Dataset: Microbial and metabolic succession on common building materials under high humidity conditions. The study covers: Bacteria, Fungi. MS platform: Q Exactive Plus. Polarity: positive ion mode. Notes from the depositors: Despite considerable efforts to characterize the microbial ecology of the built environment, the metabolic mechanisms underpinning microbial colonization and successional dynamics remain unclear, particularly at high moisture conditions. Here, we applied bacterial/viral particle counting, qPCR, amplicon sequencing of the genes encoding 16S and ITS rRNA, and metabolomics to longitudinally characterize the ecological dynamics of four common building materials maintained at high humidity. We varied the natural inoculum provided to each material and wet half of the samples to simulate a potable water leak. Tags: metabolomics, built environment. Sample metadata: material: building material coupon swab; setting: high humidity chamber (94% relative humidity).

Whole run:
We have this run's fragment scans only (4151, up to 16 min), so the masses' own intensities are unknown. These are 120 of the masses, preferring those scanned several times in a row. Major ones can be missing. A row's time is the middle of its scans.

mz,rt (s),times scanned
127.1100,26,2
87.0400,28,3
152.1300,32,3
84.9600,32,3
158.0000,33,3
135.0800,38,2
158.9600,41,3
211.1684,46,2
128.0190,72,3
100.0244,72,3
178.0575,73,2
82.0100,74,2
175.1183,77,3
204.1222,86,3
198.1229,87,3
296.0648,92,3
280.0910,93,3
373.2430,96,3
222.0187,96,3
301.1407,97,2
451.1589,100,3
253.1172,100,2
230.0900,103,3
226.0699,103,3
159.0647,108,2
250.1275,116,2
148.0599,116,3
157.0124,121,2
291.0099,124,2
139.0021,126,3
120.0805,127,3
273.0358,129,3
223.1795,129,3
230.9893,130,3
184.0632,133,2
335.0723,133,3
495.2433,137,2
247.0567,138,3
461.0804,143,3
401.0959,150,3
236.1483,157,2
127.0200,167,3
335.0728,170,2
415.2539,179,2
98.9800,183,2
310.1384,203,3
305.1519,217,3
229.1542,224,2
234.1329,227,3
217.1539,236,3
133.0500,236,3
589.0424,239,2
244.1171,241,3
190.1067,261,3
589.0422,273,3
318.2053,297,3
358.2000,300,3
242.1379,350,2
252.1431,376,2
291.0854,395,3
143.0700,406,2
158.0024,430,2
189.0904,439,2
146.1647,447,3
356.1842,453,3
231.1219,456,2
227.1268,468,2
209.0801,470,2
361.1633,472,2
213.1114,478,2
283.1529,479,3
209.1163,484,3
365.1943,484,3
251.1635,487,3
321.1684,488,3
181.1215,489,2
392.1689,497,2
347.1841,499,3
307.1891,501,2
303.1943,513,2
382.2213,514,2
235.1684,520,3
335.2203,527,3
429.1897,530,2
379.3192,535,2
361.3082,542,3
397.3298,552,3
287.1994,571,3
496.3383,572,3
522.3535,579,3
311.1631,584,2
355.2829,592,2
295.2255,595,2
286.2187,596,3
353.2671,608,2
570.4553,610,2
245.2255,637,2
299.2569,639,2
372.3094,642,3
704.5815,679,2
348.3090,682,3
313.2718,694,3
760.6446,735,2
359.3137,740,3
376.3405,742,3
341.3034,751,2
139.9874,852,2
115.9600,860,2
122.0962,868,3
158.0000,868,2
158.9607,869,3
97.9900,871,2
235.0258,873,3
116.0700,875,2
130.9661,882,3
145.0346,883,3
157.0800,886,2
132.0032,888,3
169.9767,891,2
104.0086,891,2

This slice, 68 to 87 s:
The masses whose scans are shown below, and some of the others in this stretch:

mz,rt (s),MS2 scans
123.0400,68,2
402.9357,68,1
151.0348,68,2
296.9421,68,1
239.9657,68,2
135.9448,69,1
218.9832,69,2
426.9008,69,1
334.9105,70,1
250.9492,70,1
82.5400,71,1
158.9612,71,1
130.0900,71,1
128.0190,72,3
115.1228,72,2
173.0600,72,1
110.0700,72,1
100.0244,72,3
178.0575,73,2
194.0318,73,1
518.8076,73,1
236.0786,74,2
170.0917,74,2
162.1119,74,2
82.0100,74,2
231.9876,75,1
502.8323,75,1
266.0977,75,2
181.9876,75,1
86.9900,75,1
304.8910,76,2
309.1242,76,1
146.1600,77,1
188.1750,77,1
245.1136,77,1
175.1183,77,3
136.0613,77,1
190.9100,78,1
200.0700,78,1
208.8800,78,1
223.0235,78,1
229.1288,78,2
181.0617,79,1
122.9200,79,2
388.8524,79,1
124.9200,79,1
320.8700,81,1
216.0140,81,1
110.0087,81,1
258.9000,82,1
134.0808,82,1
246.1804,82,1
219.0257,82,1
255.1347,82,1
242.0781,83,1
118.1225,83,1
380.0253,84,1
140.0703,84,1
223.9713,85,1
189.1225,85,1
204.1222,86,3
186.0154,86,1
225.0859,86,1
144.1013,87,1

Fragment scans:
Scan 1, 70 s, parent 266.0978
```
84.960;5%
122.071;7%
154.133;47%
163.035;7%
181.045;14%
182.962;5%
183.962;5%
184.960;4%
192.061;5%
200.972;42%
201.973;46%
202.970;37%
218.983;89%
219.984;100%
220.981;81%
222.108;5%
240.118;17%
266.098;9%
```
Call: Not annotated.

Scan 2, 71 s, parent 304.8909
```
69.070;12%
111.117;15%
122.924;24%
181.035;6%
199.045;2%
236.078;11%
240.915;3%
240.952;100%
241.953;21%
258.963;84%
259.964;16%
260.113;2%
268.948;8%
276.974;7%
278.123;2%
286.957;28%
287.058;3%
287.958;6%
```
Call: Reads as inorganic or metal-containing ion.

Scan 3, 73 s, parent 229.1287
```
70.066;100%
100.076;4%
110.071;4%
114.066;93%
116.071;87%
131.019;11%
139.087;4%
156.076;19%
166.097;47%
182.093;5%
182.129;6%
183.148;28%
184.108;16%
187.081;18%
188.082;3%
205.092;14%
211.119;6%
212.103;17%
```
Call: [M+H]+ of C9H16N4O3. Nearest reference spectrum N(delta)-(5-Methyl-4-oxo-2-imidazolin-2-yl)ornithine, CC1N=C(NCCCC(N)C(=O)O)NC1=O; the fit is partial, so an isomer is as likely. Could also be Cc1[nH]c(NCCCC(N)C(=O)O)nc1O. Belongs to Carboxylic acids and derivatives.
Fragment ions: m/z 212.103 C9H14N3O3+; m/z 211.119 C9H15N4O2+; m/z 184.108 C8H14N3O2+; m/z 166.097 C8H12N3O+; m/z 116.071 C5H10NO2+; m/z 114.066 C4H8N3O+; m/z 70.066 C4H8N+

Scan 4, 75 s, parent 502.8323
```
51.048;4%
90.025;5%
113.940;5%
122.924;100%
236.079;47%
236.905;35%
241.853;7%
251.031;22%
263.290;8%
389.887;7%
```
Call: Reads as inorganic or metal-containing ion.

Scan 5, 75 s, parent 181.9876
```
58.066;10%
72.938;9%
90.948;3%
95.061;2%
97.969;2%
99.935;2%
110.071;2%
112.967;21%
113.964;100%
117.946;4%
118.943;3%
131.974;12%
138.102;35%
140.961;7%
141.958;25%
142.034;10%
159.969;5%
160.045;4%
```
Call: Reads as inorganic or metal-containing ion.

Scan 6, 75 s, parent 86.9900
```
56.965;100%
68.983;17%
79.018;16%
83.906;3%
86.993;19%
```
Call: Reads as inorganic or metal-containing ion.

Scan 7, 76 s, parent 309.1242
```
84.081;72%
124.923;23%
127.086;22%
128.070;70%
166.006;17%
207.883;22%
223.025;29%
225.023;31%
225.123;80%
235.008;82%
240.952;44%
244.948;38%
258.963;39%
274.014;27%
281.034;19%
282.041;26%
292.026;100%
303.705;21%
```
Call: Small ions: 84.081 C5H10N+.

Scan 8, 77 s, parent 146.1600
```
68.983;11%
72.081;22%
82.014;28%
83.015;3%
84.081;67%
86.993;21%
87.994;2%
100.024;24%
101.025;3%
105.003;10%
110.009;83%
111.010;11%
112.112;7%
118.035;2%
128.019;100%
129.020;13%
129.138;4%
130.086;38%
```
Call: Not annotated.

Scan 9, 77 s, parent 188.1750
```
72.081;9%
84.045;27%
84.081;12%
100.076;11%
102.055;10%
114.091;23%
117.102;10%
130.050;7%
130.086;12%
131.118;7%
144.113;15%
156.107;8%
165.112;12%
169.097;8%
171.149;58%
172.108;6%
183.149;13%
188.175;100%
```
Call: Ion C9H22N3O+, likely [M+H]+ of C9H21N3O; structure open.
Fragment ions: m/z 188.175 C9H22N3O+ precursor; m/z 171.149 C9H19N2O+; m/z 144.113 C6H14N3O+; m/z 131.118 C6H15N2O+; m/z 117.102 C5H13N2O+; m/z 114.091 C6H12NO+; m/z 100.076 C5H10NO+; m/z 84.081 C5H10N+; m/z 84.045 C4H6NO+; m/z 72.081 C4H10N+

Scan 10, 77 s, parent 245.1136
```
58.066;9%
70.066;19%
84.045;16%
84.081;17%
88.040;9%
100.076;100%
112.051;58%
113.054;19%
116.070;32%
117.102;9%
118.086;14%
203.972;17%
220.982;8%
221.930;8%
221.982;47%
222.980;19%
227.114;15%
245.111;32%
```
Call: Ion formula probably C10H17N2O5+. A better scan would help confirm this.
Fragment ions: m/z 245.111 C10H17N2O5+ precursor; m/z 118.086 C5H12NO2+; m/z 117.102 C5H13N2O+; m/z 116.070 C5H10NO2+; m/z 100.076 C5H10NO+; m/z 88.040 C3H6NO2+; m/z 84.081 C5H10N+; m/z 84.045 C4H6NO+; m/z 70.066 C4H8N+; m/z 58.066 C3H8N+
Possible structures for C10H16N2O5 [M+H]+ (probability): Prolylglutamic acid, O=C(O)CCC(NC(=O)C1CCCN1)C(=O)O (39%); other (61%)

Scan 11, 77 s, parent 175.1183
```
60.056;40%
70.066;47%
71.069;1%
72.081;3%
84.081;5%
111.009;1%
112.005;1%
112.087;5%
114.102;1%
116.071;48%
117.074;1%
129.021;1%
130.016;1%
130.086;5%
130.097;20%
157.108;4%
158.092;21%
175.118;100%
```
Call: Neutral formula C6H14N4O2 ([M+H]+); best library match Arginine, SMILES C(=O)(O)C(N)CCCNC(=N)N. (Organic acids and derivatives > Carboxylic acids and derivatives).
Fragment ions: m/z 175.118 C6H15N4O2+ precursor; m/z 158.092 C6H12N3O2+; m/z 157.108 C6H13N4O+; m/z 130.097 C5H12N3O+; m/z 116.071 C5H10NO2+ (*CCCC(N)C(=O)O); m/z 114.102 C5H12N3+; m/z 112.087 C5H10N3+; m/z 72.081 C4H10N+; m/z 70.066 C4H8N+

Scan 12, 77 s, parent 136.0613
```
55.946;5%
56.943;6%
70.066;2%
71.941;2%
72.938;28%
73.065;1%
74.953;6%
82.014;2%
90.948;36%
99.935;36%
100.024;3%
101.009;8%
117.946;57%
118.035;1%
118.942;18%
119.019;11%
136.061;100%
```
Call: Reads as inorganic or metal-containing ion.

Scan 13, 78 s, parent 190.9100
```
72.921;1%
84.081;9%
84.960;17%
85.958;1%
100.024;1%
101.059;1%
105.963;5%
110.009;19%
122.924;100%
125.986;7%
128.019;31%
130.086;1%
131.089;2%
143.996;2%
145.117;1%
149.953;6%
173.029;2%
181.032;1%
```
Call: Reads as inorganic or metal-containing ion.

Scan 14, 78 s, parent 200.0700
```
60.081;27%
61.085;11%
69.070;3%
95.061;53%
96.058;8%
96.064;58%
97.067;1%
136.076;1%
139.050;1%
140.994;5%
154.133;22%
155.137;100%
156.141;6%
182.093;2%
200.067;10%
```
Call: Small ions: 95.061 C5H7N2+, 60.081 C3H10N+.

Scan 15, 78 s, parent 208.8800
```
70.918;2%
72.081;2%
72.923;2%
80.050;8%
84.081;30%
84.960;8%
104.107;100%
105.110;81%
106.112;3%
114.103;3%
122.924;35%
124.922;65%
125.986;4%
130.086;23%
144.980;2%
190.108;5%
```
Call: Reads as inorganic or metal-containing ion. A better scan would help confirm this.

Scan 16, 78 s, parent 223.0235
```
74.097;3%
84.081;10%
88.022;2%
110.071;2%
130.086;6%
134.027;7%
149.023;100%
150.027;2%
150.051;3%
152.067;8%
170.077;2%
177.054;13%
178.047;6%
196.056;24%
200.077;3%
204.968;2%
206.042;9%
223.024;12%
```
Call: Candidate ion formulas, none certain: C10H7O6+ 0.13. Precursor loses C2H2O3 to 149.023.

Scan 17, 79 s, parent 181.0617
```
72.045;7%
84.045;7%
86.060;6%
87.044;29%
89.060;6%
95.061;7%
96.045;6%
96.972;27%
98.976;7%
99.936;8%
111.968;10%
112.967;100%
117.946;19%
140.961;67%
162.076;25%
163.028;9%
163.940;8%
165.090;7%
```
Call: Small ions: 96.045 C5H6NO+, 95.061 C5H7N2+, 89.060 C4H9O2+, 87.044 C4H7O2+, 86.060 C4H8NO+, 84.045 C4H6NO+, 72.045 C3H6NO+.

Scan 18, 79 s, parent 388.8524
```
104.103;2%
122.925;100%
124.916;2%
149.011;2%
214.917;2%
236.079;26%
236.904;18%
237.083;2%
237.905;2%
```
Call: Reads as inorganic or metal-containing ion. A better scan would help confirm this.

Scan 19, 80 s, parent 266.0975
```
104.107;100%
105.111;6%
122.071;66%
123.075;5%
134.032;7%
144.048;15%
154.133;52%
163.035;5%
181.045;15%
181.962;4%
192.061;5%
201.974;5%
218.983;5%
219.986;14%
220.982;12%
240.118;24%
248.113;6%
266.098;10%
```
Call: Small ions: 122.071 C6H8N3+.

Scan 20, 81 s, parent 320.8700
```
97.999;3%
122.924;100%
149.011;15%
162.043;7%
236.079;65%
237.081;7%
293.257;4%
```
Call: Reads as inorganic or metal-containing ion. A better scan would help confirm this.

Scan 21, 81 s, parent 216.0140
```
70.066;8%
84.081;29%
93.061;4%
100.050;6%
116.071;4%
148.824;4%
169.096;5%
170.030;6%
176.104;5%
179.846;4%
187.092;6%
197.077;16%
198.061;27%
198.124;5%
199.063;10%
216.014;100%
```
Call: Not annotated.

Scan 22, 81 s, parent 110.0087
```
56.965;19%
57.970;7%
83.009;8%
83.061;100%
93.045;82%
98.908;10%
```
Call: No annotation.

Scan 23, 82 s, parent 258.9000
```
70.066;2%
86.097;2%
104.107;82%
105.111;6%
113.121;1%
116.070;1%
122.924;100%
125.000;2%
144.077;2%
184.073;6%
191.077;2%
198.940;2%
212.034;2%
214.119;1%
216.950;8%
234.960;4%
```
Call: Probably not a sample metabolite as such: salt cluster ion, C3H3O6Na2K2+.

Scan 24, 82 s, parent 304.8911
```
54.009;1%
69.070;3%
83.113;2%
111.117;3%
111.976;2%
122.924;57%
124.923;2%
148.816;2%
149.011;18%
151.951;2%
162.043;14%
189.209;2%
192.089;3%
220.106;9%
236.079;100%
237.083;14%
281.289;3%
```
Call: Reads as inorganic or metal-containing ion. A better scan would help confirm this.

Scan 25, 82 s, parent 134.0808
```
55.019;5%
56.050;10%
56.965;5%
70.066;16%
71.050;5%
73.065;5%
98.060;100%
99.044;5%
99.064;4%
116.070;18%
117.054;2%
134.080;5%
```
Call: Ion C5H12NO3+, likely [M+H]+ of C5H11NO3; structure open. Likely class: Carboxylic acids and derivatives.
Fragment ions: m/z 134.080 C5H12NO3+ precursor; m/z 116.070 C5H10NO2+; m/z 99.044 C5H7O2+; m/z 98.060 C5H8NO+; m/z 73.065 C4H9O+; m/z 71.050 C4H7O+; m/z 70.066 C4H8N+; m/z 56.050 C3H6N+; m/z 55.019 C3H3O+
Possible structures for C5H11NO3 [M+H]+ (probability): 5-amino-4-hydroxypentanoic acid, NCC(O)CCC(=O)O (9%); 4-amino-5-hydroxypentanoic acid, NC(CO)CCC(=O)O (5%); other (86%)

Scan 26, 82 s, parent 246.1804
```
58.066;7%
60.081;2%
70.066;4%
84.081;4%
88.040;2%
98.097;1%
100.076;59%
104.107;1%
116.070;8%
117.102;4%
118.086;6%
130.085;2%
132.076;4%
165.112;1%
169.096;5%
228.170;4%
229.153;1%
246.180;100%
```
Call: Composition C11H24N3O3+; not identified further. Likely class: Carboxylic acids and derivatives.
Fragment ions: m/z 246.180 C11H24N3O3+ precursor; m/z 228.170 C11H22N3O2+; m/z 169.096 C8H13N2O2+; m/z 132.076 C4H10N3O2+; m/z 118.086 C5H12NO2+; m/z 117.102 C5H13N2O+; m/z 116.070 C5H10NO2+; m/z 100.076 C5H10NO+; m/z 84.081 C5H10N+; m/z 70.066 C4H8N+; m/z 58.066 C3H8N+
Possible structures for C11H24N3O3 [M]+ (probability): C[N+](C)(C)CC(=O)NCCCCC(N)C(=O)O (22%); C[N+](C)(C)CC(=O)NC(CCCCN)C(=O)O (in silico) (12%); other (66%)

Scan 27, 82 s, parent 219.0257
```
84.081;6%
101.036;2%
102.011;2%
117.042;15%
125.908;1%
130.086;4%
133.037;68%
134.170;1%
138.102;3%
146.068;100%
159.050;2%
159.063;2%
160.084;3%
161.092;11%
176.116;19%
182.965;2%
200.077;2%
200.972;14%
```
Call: Ion formula probably C6H12KO6+. A better scan would help confirm this. Some main peaks are unassigned, so the spectrum may be mixed.

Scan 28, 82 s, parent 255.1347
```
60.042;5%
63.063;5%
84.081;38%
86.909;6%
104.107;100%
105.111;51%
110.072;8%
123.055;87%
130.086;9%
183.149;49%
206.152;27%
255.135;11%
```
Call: Small ions: 123.055 C6H7N2O+, 104.107 C5H14NO+, 84.081 C5H10N+.

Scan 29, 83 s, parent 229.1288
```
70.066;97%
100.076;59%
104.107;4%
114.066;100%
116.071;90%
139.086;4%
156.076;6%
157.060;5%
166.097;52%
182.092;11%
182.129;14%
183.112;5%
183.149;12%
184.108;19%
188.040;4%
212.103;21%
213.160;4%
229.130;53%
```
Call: Level 3: C9H16N4O3 | [M+H]+ | N(delta)-(5-Methyl-4-oxo-2-imidazolin-2-yl)ornithine or isomer | CC1N=C(NCCCC(N)C(=O)O)NC1=O Could also be Cc1[nH]c(NCCCC(N)C(=O)O)nc1O. Compound class: Carboxylic acids and derivatives.
Fragment ions: m/z 229.130 C9H17N4O3+ precursor; m/z 212.103 C9H14N3O3+; m/z 184.108 C8H14N3O2+; m/z 166.097 C8H12N3O+; m/z 116.071 C5H10NO2+; m/z 114.066 C4H8N3O+; m/z 70.066 C4H8N+

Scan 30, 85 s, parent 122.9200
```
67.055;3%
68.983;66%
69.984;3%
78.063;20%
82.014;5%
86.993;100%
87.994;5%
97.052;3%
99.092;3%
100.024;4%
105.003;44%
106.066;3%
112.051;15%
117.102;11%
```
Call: Not annotated.

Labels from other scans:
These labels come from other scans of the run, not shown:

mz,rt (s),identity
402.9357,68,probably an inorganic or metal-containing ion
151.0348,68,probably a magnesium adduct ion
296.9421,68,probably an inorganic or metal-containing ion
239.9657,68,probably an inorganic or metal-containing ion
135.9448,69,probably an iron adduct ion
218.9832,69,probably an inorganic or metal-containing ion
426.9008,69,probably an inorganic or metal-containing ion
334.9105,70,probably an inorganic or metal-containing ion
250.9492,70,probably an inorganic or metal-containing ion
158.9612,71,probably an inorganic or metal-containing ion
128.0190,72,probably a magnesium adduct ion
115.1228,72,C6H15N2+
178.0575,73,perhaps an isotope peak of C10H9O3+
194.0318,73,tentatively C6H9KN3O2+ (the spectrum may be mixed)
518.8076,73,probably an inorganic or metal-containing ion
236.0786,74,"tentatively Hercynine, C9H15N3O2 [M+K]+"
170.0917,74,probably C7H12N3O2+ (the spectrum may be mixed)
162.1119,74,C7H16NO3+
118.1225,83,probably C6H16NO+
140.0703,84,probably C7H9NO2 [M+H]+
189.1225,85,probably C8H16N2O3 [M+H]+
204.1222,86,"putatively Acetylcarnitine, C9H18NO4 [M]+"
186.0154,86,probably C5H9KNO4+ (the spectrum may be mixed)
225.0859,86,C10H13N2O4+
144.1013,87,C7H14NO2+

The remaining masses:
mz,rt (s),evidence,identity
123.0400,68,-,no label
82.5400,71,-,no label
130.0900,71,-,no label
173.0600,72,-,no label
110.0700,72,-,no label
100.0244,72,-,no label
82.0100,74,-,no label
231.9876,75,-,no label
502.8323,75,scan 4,probably an inorganic or metal-containing ion
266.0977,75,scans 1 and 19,no label
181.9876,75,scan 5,probably an inorganic or metal-containing ion
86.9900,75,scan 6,probably an inorganic or metal-containing ion
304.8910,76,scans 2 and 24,probably an inorganic or metal-containing ion
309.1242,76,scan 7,no label
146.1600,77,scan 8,no label
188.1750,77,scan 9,probably C9H21N3O [M+H]+
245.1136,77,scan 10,tentatively C10H17N2O5+
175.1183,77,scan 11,"putatively Arginine, C6H14N4O2 [M+H]+"
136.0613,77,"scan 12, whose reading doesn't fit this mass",no label
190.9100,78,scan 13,probably an inorganic or metal-containing ion
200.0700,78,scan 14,no label
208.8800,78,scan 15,probably an inorganic or metal-containing ion
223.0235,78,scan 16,no label
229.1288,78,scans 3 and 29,"tentatively N(delta)-(5-Methyl-4-oxo-2-imidazolin-2-yl)ornithine or an isomer, C9H16N4O3 [M+H]+"
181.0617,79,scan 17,no label
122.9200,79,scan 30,no label
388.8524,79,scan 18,probably an inorganic or metal-containing ion
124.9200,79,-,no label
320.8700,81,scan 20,probably an inorganic or metal-containing ion
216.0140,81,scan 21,no label
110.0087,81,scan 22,no label
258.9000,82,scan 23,probably a salt cluster ion
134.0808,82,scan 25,probably C5H11NO3 [M+H]+
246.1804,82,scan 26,C11H24N3O3+
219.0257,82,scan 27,tentatively C6H12KO6+ (the spectrum may be mixed)
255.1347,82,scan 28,no label
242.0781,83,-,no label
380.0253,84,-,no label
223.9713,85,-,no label